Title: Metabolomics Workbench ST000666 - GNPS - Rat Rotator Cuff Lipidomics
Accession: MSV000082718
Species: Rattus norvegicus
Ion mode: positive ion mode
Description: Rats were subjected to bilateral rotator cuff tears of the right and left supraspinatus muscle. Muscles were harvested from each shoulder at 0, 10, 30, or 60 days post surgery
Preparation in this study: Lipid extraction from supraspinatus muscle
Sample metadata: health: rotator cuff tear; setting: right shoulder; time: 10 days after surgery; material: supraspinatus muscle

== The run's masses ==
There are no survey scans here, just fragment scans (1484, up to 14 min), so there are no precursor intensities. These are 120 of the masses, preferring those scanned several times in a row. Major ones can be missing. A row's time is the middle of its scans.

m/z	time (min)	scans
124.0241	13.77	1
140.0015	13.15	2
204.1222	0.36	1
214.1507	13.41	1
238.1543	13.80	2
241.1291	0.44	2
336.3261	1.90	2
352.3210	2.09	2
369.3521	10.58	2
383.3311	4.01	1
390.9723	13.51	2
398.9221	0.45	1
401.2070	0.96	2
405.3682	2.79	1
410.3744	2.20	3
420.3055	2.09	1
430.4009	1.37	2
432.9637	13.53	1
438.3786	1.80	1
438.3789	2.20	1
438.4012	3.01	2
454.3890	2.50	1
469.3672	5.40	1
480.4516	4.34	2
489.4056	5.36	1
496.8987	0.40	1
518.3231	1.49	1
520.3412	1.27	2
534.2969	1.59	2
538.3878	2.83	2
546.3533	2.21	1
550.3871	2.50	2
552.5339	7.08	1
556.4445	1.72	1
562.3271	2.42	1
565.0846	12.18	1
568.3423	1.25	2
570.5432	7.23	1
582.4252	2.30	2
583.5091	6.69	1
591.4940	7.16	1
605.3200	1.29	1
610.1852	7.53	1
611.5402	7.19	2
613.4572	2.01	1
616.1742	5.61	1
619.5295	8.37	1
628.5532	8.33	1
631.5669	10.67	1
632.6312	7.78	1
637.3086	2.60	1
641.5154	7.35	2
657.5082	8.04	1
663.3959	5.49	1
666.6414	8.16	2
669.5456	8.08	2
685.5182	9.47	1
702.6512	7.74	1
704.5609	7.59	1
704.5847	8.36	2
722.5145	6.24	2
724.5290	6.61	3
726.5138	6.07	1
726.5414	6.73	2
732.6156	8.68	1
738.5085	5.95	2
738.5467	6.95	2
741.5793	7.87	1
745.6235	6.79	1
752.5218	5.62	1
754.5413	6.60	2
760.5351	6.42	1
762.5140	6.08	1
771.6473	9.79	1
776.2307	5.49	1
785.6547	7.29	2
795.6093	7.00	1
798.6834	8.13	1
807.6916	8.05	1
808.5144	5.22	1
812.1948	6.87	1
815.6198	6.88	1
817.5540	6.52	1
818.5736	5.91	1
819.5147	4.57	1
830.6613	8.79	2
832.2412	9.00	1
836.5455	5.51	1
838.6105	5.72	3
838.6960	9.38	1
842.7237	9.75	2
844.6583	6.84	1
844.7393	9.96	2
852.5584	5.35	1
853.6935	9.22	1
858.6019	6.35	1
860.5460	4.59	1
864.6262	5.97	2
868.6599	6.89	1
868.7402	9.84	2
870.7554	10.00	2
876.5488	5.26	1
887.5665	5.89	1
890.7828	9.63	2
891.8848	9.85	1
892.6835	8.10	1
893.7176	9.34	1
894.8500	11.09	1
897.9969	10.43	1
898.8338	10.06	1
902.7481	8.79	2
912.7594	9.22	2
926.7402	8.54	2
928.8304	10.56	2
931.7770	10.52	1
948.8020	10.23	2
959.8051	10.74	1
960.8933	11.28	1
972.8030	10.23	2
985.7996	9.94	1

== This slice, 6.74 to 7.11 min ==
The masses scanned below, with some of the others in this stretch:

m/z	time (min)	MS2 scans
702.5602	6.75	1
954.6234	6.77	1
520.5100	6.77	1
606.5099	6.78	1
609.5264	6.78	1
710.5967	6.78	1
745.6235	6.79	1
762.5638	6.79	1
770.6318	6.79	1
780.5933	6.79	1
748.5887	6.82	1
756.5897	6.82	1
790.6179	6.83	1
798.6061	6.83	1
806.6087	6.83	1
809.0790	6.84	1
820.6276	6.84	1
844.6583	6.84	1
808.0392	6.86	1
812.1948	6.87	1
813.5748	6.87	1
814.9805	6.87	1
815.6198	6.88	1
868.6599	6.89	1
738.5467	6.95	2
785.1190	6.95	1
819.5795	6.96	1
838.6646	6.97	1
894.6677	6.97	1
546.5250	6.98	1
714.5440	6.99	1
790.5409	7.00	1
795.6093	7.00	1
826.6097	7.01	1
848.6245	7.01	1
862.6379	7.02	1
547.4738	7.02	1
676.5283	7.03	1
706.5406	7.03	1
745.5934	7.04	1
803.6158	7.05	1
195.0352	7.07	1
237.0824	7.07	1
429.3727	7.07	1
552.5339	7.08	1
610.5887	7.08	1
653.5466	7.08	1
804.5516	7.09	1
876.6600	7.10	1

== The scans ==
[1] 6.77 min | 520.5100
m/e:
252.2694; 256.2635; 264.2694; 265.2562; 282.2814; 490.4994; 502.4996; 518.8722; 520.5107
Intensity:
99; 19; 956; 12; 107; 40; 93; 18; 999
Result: Composition C34H66NO2+; not identified further. (p = 1.00).
Peaks: 520.5107 precursor | 502.4996 C34H64NO+ (H2O lost) | 490.4994 C33H64NO+ (CH2O lost) | 282.2814 C18H36NO+ | 264.2694 C18H34N+ | 252.2694 C17H34N+

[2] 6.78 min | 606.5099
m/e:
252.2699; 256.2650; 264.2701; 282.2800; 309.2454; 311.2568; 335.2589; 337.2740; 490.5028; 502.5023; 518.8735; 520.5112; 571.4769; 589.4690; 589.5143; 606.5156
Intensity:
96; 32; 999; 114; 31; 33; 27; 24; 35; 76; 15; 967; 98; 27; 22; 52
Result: Tentative composition C37H68NO5+. (p = 0.77).
Peaks: 606.5156 precursor | 520.5112 C34H66NO2+ (C3H2O3 lost) | 502.5023 C34H64NO+ | 282.2800 C18H36NO+ | 264.2701 C18H34N+ | 252.2699 C17H34N+

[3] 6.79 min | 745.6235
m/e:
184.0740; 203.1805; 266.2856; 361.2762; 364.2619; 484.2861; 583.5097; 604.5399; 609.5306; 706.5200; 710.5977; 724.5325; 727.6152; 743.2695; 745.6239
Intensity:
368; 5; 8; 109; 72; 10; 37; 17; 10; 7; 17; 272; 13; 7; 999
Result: SM 37:1;O2, C42H85N2O6P, [M+H]+; sphingomyelin by its class-specific fragments.
Peaks: 745.6239 precursor | 583.5097 C39H67O3+ | 364.2619 C18H39NO4P+ | 184.0740 C5H15NO4P+

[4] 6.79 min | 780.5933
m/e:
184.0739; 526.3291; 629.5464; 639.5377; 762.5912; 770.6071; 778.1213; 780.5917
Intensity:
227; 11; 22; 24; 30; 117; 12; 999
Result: Tentative composition C45H83NO7P+. (p = 0.74).
Peaks: 780.5917 precursor | 639.5377 C42H71O4+ | 526.3291 C28H49NO6P+ | 184.0739 C5H15NO4P+

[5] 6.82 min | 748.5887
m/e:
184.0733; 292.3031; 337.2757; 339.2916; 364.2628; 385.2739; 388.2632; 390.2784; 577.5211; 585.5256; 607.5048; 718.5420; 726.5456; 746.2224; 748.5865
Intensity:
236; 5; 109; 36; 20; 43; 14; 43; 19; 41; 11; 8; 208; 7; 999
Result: Level 3: PC 33:0 | C41H82NO8P | [M+H]+.
Peaks: 748.5865 precursor | 585.5256 C39H69O3+ | 577.5211 C37H69O4+ | 339.2916 C21H39O3+ | 337.2757 C21H37O3+ | 184.0733 C5H15NO4P+

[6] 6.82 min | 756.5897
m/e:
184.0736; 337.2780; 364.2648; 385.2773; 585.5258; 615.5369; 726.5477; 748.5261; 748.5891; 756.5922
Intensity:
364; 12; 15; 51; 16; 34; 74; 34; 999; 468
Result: Tentative composition C43H83NO7P+. Much of the strong signal is not assigned to this ion.

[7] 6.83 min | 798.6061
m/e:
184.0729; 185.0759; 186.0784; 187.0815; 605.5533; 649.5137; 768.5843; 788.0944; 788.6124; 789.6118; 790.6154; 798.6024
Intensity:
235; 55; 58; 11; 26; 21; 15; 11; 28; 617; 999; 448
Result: Composition C45H85NO8P+; not identified further. This scan alone may not settle the call. Much of the strong signal is not assigned to this ion.

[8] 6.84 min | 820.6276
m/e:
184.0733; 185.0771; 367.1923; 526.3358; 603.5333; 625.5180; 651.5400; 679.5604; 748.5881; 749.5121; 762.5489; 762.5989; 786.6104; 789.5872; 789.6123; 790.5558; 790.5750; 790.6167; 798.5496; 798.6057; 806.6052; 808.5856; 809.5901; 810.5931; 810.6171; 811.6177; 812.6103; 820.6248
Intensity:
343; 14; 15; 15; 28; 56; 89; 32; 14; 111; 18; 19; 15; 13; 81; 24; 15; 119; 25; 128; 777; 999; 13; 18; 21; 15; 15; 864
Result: Tentative composition C48H87NO7P+. This scan alone may not settle the call. (p = 0.78).
Peaks: 820.6248 precursor | 806.6052 C47H85NO7P+ (CH2 lost) | 790.6167 C47H85NO6P+ (CH2O lost) | 184.0733 C5H15NO4P+

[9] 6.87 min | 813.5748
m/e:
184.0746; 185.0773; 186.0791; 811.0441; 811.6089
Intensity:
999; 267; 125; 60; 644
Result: Ion C44H82N2O9P+, likely [M+NH4]+ of C44H78NO9P; structure open.

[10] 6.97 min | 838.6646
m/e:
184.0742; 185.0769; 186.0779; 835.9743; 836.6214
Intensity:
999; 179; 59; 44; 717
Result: Tentative composition C49H93NO7P+. (p = 0.61).
Peaks: 184.0742 C5H15NO4P+

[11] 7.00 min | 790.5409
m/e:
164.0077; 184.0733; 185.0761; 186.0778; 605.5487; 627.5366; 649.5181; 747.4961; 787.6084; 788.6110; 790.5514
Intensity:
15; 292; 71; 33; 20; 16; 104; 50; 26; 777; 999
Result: Composition C45H77NO8P+; not identified further. This scan alone may not settle the call.

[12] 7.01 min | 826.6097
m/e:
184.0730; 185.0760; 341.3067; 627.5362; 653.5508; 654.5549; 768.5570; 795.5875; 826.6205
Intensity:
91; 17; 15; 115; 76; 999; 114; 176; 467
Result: Tentative composition C47H87NO8P+. The selected precursor is its M+2 isotope peak. (p = 0.52)

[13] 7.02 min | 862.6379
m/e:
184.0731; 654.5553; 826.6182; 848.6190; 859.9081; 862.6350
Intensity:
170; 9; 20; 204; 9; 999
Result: Lipid: PC 42:6 (C50H88NO8P, [M+H]+).
Peaks: 862.6350 precursor | 848.6190 C49H87NO8P+ (CH2 lost) | 184.0731 C5H15NO4P+

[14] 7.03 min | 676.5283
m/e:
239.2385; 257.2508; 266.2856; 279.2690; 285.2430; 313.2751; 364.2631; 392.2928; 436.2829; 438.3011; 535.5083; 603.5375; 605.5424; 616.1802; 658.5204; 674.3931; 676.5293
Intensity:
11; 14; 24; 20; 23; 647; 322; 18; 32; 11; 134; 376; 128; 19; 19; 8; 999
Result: Composition C37H75NO7P+; not identified further. (p = 0.99). Class: Glycerophospholipids.
Peaks: 676.5293 precursor | 535.5083 C35H67O3+ | 436.2829 C21H43NO6P+ | 313.2751 C19H37O3+

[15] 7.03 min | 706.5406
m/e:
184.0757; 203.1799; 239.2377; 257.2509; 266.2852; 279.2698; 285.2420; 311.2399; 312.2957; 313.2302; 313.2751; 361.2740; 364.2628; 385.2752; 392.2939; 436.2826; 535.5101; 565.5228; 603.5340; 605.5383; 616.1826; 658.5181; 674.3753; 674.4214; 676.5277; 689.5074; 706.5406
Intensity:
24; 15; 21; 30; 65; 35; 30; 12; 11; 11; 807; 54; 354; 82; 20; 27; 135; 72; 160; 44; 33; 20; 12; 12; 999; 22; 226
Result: Tentative composition C38H77NO8P+. (p = 0.70).
Peaks: 706.5406 precursor | 676.5277 C37H75NO7P+ (CH2O lost) | 565.5228 C36H69O4+ | 535.5101 C35H67O3+ | 385.2752 C25H37O3+ | 361.2740 C23H37O3+ | 313.2751 C19H37O3+ | 266.2852 C18H36N+

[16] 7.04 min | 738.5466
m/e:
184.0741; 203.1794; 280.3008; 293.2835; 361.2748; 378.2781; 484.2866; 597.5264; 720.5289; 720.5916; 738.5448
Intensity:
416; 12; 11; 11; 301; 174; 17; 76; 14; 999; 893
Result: Tentative composition C42H77NO7P+. This scan alone may not settle the call.

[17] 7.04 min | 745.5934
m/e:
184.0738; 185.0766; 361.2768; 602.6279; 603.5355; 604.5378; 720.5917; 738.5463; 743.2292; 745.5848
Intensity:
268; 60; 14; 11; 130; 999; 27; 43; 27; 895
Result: Ranked ion formulas (unconfirmed): C41H81N2O9+, score 0.19.

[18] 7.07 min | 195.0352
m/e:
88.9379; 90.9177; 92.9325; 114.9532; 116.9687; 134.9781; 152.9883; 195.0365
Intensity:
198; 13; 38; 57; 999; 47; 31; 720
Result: Likely inorganic or metal-containing ion. (p = 0.80)

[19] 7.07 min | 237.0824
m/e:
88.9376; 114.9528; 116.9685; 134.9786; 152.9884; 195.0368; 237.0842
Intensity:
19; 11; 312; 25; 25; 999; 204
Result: Likely inorganic or metal-containing ion. (p = 0.93)

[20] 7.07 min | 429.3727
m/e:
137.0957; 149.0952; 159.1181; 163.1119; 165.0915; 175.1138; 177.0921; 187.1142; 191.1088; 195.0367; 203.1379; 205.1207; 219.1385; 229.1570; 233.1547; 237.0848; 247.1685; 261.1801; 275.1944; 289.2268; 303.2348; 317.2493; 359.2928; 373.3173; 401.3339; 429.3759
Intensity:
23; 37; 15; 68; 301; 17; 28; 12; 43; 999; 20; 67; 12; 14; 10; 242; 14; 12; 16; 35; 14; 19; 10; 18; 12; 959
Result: Composition C29H49O2+; not identified further. This scan alone may not settle the call.

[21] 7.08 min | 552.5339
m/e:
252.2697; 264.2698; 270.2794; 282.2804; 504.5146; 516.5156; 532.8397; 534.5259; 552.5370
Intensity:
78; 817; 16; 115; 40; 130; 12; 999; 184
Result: Cer 18:1;O2/17:0, C35H69NO3, [M+H]+; ceramide by its class-specific fragments.
Peaks: 552.5370 precursor | 534.5259 C35H68NO2+ (H2O lost) | 516.5156 C35H66NO+ (2 H2O lost) | 282.2804 C18H36NO+ | 264.2698 C18H34N+ | 252.2697 C17H34N+

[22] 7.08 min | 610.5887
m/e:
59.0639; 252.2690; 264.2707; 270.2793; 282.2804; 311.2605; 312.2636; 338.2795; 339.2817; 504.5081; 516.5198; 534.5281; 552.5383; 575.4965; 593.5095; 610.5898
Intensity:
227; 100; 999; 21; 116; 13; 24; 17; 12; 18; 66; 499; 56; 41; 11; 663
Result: Ranked ion formulas (unconfirmed): C37H76N3O3+, score 0.11.

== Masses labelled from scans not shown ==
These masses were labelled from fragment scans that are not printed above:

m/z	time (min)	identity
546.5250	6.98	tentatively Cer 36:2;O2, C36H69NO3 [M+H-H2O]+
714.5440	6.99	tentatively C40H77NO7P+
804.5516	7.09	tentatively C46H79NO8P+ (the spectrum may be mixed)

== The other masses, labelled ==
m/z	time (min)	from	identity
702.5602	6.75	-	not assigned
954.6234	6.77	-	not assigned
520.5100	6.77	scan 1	C34H66NO2+
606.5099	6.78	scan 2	tentatively C37H68NO5+
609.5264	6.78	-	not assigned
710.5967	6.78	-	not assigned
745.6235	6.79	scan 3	SM 37:1;O2, C42H85N2O6P [M+H]+
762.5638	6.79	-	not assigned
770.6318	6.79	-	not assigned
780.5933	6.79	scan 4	tentatively C45H83NO7P+
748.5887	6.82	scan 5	PC 33:0, C41H82NO8P [M+H]+
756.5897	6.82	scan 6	tentatively C43H83NO7P+ (the spectrum may be mixed)
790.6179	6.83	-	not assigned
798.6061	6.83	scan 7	probably C45H85NO8P+ (the spectrum may be mixed)
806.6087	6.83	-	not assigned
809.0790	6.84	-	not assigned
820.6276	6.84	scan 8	tentatively C48H87NO7P+
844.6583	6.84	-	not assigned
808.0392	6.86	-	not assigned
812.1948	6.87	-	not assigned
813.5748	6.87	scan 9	probably C44H78NO9P [M+NH4]+
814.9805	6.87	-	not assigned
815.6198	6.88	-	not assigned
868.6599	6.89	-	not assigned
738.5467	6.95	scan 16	tentatively C42H77NO7P+
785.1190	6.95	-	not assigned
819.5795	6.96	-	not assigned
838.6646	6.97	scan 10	tentatively C49H93NO7P+
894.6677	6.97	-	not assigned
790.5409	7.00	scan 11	probably C45H77NO8P+
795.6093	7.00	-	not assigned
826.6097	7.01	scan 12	perhaps an isotope peak of C47H87NO8P+
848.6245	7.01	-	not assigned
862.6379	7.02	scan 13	PC 42:6, C50H88NO8P [M+H]+
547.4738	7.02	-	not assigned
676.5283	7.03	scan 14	C37H75NO7P+
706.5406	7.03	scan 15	tentatively C38H77NO8P+
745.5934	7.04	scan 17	not assigned
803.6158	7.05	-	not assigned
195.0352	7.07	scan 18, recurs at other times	probably an inorganic or metal-containing ion (perhaps background, or a peak's tail)
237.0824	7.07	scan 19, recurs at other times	probably an inorganic or metal-containing ion (perhaps background, or a peak's tail)
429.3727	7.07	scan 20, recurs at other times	probably C29H49O2+ (perhaps background, or a peak's tail)
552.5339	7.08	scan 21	Cer 18:1;O2/17:0, C35H69NO3 [M+H]+
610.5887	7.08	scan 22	not assigned
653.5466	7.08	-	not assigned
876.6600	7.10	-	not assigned